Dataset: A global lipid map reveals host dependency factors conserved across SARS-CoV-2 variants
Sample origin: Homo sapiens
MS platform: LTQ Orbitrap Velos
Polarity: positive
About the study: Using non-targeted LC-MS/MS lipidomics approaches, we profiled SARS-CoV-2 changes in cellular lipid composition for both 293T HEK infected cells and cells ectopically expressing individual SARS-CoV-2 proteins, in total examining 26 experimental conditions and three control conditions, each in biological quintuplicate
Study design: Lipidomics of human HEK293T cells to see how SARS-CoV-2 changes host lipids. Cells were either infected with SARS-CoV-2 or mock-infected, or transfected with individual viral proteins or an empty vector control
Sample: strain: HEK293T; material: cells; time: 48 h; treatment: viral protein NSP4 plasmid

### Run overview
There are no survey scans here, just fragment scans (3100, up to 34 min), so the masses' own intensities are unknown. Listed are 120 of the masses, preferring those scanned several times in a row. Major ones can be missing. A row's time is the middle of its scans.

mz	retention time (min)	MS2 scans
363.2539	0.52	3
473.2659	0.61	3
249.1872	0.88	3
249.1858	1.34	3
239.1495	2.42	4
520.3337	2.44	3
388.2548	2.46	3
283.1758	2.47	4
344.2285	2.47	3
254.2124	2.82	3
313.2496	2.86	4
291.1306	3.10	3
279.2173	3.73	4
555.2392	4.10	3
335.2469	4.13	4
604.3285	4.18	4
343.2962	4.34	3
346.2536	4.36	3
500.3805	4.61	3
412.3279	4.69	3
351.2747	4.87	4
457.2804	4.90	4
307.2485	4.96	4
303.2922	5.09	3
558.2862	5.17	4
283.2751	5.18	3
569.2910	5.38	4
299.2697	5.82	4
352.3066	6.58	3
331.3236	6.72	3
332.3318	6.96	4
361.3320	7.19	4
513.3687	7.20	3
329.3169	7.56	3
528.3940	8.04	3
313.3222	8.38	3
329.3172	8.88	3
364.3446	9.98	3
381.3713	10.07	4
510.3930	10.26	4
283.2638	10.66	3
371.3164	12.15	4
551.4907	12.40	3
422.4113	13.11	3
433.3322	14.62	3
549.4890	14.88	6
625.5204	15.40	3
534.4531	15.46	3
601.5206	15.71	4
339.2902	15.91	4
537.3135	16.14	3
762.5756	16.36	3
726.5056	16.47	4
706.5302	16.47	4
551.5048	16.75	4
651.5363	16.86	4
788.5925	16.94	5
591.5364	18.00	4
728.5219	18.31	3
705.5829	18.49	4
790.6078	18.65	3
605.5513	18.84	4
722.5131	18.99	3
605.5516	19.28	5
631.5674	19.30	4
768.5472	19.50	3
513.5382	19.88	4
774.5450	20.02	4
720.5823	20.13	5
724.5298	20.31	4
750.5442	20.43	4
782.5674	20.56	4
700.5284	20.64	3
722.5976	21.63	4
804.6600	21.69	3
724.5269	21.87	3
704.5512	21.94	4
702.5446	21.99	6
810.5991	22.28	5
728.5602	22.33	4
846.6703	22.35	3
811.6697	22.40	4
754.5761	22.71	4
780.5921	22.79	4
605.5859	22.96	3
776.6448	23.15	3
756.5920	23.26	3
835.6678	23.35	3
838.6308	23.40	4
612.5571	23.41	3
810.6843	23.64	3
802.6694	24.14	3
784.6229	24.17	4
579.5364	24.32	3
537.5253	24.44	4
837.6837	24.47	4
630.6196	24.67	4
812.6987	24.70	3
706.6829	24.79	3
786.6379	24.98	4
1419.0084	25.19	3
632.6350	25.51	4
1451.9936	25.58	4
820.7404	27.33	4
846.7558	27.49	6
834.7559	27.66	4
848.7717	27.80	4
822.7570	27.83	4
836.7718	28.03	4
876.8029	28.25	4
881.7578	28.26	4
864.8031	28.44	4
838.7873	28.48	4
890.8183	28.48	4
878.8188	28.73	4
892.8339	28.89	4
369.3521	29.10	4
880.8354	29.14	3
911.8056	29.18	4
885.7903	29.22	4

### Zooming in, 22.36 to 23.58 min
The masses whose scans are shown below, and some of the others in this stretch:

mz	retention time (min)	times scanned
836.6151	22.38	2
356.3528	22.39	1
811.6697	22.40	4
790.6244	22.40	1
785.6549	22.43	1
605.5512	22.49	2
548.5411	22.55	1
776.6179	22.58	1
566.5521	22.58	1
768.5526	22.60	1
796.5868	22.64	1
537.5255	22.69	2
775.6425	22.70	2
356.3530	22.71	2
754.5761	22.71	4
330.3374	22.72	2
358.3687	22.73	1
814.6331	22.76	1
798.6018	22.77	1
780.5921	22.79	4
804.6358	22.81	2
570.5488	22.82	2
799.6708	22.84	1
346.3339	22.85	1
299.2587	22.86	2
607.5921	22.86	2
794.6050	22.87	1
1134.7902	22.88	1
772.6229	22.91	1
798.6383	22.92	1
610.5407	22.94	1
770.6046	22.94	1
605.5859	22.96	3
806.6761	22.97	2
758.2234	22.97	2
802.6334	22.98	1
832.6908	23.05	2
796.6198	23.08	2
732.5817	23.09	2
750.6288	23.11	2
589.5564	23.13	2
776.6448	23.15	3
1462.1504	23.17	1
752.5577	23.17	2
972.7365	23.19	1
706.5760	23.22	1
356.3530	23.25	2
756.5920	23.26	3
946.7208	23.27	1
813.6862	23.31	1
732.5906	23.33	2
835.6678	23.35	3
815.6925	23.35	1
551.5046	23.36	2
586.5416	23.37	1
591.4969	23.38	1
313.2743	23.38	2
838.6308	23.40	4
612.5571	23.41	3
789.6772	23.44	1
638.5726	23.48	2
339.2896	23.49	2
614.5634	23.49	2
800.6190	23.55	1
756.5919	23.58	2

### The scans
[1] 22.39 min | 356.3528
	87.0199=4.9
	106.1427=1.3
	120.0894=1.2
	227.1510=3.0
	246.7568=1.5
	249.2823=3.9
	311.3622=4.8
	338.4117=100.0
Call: Ion formula probably C22H46NO2+. Much of the strong signal is not assigned to this ion.

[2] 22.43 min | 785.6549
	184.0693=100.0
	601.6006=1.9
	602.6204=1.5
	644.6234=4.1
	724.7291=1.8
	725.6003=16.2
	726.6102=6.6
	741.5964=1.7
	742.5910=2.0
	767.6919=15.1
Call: Ion formula probably C45H90N2O6P+. This scan alone may not settle the call.

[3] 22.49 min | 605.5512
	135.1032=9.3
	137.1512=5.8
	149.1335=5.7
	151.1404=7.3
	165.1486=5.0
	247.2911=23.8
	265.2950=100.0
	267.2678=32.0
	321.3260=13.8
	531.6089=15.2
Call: Ion formula probably C39H73O4+. Much of the strong signal is not assigned to this ion.

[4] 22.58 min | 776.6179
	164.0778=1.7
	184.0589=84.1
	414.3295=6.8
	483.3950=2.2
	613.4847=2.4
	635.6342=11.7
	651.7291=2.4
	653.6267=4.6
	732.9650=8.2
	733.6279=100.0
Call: Ion formula probably C43H87NO8P+. This scan alone may not settle the call. Much of the strong signal is not assigned to this ion.

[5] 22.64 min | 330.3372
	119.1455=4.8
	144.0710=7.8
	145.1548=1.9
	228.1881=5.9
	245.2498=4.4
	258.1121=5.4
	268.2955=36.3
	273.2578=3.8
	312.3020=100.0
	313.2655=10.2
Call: Ion formula C20H44NO2+; adduct and structure open.

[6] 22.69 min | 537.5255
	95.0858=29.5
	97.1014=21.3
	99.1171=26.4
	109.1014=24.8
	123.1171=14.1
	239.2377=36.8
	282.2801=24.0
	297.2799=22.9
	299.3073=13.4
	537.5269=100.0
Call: Low-mass fragments fit 123.1171 C9H15+, 109.1014 C8H13+, 99.1171 C7H15+, 97.1014 C7H13+, 95.0858 C7H11+. Formula candidates: C35H69O3+ 0.42. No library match.

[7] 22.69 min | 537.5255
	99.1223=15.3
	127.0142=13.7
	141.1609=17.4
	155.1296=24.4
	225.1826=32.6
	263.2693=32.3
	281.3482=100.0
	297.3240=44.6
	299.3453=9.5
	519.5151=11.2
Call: Losses from the precursor: H2O to 519.5151. Low-mass fragments fit 155.1296 C7H15N4+. No formula scored well. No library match.

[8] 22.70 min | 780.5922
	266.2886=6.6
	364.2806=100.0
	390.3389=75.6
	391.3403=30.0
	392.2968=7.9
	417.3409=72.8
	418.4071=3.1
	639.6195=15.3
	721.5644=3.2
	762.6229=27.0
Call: Ion formula probably C45H83NO7P+.

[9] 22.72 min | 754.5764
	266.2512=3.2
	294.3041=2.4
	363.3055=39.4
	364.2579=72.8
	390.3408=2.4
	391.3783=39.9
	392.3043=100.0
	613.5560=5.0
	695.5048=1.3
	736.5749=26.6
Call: Ion formula probably C43H81NO7P+. This scan alone may not settle the call.

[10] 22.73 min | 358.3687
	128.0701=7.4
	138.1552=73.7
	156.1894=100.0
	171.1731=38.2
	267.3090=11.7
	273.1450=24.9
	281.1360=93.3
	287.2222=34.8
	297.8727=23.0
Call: Ion formula probably C22H48NO2+. Much of the strong signal is not assigned to this ion.

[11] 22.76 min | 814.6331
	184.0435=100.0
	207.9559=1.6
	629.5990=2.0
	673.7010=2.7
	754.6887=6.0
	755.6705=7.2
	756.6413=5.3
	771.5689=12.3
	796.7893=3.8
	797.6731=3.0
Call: Ion formula C46H89NO8P+; adduct and structure open. Confidence 0.98. Likely class: Glycerophospholipids. This scan alone may not settle the call.

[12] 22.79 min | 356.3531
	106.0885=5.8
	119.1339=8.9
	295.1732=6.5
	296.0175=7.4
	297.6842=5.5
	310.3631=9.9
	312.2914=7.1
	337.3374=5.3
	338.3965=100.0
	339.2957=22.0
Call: Ion formula C22H46NO2+; adduct and structure open. Much of the strong signal is not assigned to this ion.

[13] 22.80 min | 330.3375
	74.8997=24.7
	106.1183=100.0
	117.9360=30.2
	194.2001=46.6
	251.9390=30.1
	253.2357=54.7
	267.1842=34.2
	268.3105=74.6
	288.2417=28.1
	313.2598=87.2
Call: Ion formula probably C20H44NO2+. Much of the strong signal is not assigned to this ion.

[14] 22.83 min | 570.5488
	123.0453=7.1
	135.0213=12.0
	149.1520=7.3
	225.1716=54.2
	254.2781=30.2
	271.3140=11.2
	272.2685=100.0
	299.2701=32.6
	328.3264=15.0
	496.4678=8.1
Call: Ion formula probably C35H72NO4+. This scan alone may not settle the call.

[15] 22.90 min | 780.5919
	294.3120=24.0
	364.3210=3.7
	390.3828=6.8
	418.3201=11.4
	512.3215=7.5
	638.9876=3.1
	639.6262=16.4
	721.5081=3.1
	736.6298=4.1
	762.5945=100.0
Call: Ion formula probably C45H83NO7P+. This scan alone may not settle the call. Much of the strong signal is not assigned to this ion.

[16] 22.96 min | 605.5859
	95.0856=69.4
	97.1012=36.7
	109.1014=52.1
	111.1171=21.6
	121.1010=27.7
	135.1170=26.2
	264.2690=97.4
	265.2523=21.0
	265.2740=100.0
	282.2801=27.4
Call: Low-mass fragments fit 135.1170 C10H15+, 121.1010 C9H13+, 111.1171 C8H15+, 109.1014 C8H13+, 97.1012 C7H13+, 95.0856 C7H11+. No formula scored well. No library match.

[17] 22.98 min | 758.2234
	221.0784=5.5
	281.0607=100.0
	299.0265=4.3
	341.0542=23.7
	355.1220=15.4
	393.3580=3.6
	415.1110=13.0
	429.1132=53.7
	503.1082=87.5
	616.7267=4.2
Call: Reads as siloxane background ion. This scan alone may not settle the call. Confidence 0.93.

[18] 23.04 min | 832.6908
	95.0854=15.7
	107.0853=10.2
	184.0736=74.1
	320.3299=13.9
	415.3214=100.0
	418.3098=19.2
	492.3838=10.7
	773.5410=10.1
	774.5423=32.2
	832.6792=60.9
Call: Low-mass fragments fit 107.0853 C8H11+, 95.0854 C7H11+. No formula scored well. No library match.

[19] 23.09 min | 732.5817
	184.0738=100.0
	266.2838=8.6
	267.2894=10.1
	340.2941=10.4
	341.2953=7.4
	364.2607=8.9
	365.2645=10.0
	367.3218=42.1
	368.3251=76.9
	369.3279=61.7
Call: Ion formula probably C41H81NO7P+. The selected precursor is its M+2 isotope peak. Confidence 0.65.

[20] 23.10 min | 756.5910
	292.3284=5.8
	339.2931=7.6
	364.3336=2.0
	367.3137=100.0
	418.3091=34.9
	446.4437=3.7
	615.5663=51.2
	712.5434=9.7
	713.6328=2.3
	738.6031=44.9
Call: Lipid PE O-38:3 (C43H82NO7P, [M+H]+); chains and positions are not fixed. Confidence 1.00.
Annotated peaks:
  418.3091 C22H45NO4P+

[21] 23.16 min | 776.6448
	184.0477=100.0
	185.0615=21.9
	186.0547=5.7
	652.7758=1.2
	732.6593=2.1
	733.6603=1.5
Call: Ion formula probably C44H89NO7P+. The selected precursor is its M+2 isotope peak.

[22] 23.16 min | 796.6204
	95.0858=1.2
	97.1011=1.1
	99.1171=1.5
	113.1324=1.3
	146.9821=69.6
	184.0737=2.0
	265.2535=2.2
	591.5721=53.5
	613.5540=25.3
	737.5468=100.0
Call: Ion formula probably C44H88NNaO7P+. Confidence 0.80.
Annotated peaks:
  146.9821 C2H5NaO4P+
  613.5540 C39H74NaO3+ (C5H14NO4P lost)
  737.5468 C41H79NaO7P+ (C3H9N lost)

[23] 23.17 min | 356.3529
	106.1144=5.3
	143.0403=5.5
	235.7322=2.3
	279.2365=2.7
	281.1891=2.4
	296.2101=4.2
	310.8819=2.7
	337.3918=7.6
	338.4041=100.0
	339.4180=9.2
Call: Ion formula C22H46NO2+; adduct and structure open. Much of the strong signal is not assigned to this ion.

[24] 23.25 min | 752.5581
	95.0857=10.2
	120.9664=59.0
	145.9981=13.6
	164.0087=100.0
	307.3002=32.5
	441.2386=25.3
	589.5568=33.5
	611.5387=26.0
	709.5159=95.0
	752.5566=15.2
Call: Ion C41H80NNaO7P+, likely [M+Na]+ of C41H80NO7P; structure open. Confidence 0.76. Likely class: Glycerophospholipids. This scan alone may not settle the call.
Annotated peaks:
  95.0857 C7H11+
  145.9981 C2H6NNaO3P+
  164.0087 C2H8NNaO4P+
  307.3002 C21H39O+
  441.2386 C21H39NaO6P+
  589.5568 C39H73O3+ (C2H7NNaO4P lost)
  611.5387 C39H72NaO3+ (C2H8NO4P lost)
  709.5159 C39H75NaO7P+ (C2H5N lost)
  752.5566 C41H80NNaO7P+ (precursor)

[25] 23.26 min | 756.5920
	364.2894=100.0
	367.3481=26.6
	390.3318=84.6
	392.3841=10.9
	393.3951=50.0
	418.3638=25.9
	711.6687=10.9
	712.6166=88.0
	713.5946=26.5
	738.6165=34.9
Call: Ion formula probably C43H83NO7P+. This scan alone may not settle the call.

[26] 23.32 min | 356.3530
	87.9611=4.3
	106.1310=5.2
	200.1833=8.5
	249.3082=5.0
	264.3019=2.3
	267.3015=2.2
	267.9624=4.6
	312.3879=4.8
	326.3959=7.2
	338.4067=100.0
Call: Ion formula C22H46NO2+; adduct and structure open. Much of the strong signal is not assigned to this ion.

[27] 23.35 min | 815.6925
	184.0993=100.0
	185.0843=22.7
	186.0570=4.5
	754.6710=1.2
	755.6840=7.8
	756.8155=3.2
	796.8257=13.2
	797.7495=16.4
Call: Ion formula probably C47H94N2O6P+. The selected precursor is its M+2 isotope peak. Confidence 0.56.

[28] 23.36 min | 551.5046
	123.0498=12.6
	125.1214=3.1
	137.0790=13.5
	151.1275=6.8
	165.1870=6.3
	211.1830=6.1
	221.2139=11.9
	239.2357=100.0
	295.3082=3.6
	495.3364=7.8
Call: Ion formula C35H67O4+; adduct and structure open. This scan alone may not settle the call.

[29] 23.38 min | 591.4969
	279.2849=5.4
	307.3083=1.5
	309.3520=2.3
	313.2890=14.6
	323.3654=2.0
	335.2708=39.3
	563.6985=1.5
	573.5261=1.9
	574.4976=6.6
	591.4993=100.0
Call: Ion formula C35H68NaO5+; adduct and structure open. This ion alone may not settle the call.

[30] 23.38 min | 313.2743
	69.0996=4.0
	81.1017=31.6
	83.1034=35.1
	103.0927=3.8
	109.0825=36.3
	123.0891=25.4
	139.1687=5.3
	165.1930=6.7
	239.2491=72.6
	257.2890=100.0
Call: Ion formula probably C19H37O3+. This scan alone may not settle the call. Much of the strong signal is not assigned to this ion.

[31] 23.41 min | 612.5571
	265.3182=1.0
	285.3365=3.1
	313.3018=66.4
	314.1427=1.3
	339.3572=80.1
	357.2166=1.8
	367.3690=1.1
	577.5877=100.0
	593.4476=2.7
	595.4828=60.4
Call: Ion formula C37H74NO5+; adduct and structure open. This scan alone may not settle the call. Much of the strong signal is not assigned to this ion.

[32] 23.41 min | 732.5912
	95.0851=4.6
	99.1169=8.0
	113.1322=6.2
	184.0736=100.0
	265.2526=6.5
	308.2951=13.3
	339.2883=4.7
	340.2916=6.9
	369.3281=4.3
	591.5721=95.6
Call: Ion formula probably C41H83NO7P+. Confidence 0.81.
Annotated peaks:
  95.0851 C7H11+
  99.1169 C7H15+
  113.1322 C8H17+
  184.0736 C5H15NO4P+
  265.2526 C18H33O+
  308.2951 C20H38NO+
  591.5721 C39H75O3+ (C2H8NO4P lost)

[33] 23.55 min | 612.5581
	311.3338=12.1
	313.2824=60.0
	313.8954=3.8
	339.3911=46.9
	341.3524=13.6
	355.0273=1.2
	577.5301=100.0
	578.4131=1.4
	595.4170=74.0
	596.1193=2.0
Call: Ion formula probably C37H74NO5+.

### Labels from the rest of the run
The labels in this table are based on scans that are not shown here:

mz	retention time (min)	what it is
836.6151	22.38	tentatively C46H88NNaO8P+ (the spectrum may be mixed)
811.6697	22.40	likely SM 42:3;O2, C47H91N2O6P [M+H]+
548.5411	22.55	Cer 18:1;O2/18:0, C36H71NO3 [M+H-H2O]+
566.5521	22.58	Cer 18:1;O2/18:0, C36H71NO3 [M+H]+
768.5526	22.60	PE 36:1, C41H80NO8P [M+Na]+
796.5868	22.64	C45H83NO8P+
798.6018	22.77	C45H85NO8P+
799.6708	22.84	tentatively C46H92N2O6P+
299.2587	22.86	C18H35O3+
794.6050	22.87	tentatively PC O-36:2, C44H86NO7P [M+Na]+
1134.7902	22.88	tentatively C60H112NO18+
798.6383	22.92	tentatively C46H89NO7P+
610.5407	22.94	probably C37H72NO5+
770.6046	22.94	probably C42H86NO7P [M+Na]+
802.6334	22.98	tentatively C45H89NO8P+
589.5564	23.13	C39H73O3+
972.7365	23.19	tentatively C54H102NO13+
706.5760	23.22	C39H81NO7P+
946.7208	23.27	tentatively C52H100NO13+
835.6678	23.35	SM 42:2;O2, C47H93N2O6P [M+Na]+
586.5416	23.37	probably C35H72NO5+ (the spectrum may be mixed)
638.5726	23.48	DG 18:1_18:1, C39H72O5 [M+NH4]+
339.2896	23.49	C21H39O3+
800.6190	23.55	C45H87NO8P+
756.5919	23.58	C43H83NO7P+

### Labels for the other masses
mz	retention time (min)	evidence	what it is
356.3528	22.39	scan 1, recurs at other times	tentatively C22H46NO2+ (the spectrum may be mixed) (perhaps background, or a peak's tail)
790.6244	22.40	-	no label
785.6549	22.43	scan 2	tentatively C45H90N2O6P+
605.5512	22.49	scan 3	tentatively C39H73O4+ (the spectrum may be mixed)
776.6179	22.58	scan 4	tentatively C43H87NO8P+ (the spectrum may be mixed)
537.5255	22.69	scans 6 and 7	no label
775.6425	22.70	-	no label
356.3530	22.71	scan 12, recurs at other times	probably C22H46NO2+ (the spectrum may be mixed) (perhaps background, or a peak's tail)
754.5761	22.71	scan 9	tentatively C43H81NO7P+
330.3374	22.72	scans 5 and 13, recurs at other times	probably C20H44NO2+ (perhaps background, or a peak's tail)
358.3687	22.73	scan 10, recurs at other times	tentatively C22H48NO2+ (the spectrum may be mixed) (perhaps background, or a peak's tail)
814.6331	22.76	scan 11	probably C46H89NO8P+
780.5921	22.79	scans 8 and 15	tentatively C45H83NO7P+
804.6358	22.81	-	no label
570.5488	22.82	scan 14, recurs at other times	tentatively C35H72NO4+ (perhaps background, or a peak's tail)
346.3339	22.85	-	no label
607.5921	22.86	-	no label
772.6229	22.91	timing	probably [M+H]+ of the molecule that gives 794.6050 (tentatively PC O-36:2)
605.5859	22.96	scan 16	no label
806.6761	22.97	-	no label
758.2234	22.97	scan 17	probably a siloxane background ion
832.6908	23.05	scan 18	no label
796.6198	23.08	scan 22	tentatively C44H88NNaO7P+
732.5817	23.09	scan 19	perhaps an isotope peak of C41H81NO7P+
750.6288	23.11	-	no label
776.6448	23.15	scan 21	perhaps an isotope peak of C44H89NO7P+
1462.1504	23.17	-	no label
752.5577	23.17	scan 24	probably C41H80NO7P [M+Na]+
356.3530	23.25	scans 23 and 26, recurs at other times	probably C22H46NO2+ (the spectrum may be mixed) (perhaps background, or a peak's tail)
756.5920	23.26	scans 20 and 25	PE O-38:3, C43H82NO7P [M+H]+
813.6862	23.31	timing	probably [M+H]+ of the molecule that gives 835.6678 (SM 42:2;O2)
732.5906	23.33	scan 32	tentatively C41H83NO7P+
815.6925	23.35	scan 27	perhaps an isotope peak of C47H94N2O6P+
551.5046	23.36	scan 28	probably C35H67O4+
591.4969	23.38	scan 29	probably C35H68NaO5+
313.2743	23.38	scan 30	tentatively C19H37O3+ (the spectrum may be mixed)
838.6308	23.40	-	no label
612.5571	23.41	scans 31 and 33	probably C37H74NO5+ (the spectrum may be mixed)
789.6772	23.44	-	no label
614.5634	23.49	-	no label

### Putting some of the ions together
- At 22.87 min, 2 masses probably come from one molecule, tentatively PC O-36:2 (C44H86NO7P): 794.6050 [M+Na]+ and 772.6229 [M+H]+.
- At 23.35 min, 2 masses probably come from one molecule, SM 42:2;O2 (C47H93N2O6P): 835.6678 [M+Na]+ and 813.6862 [M+H]+.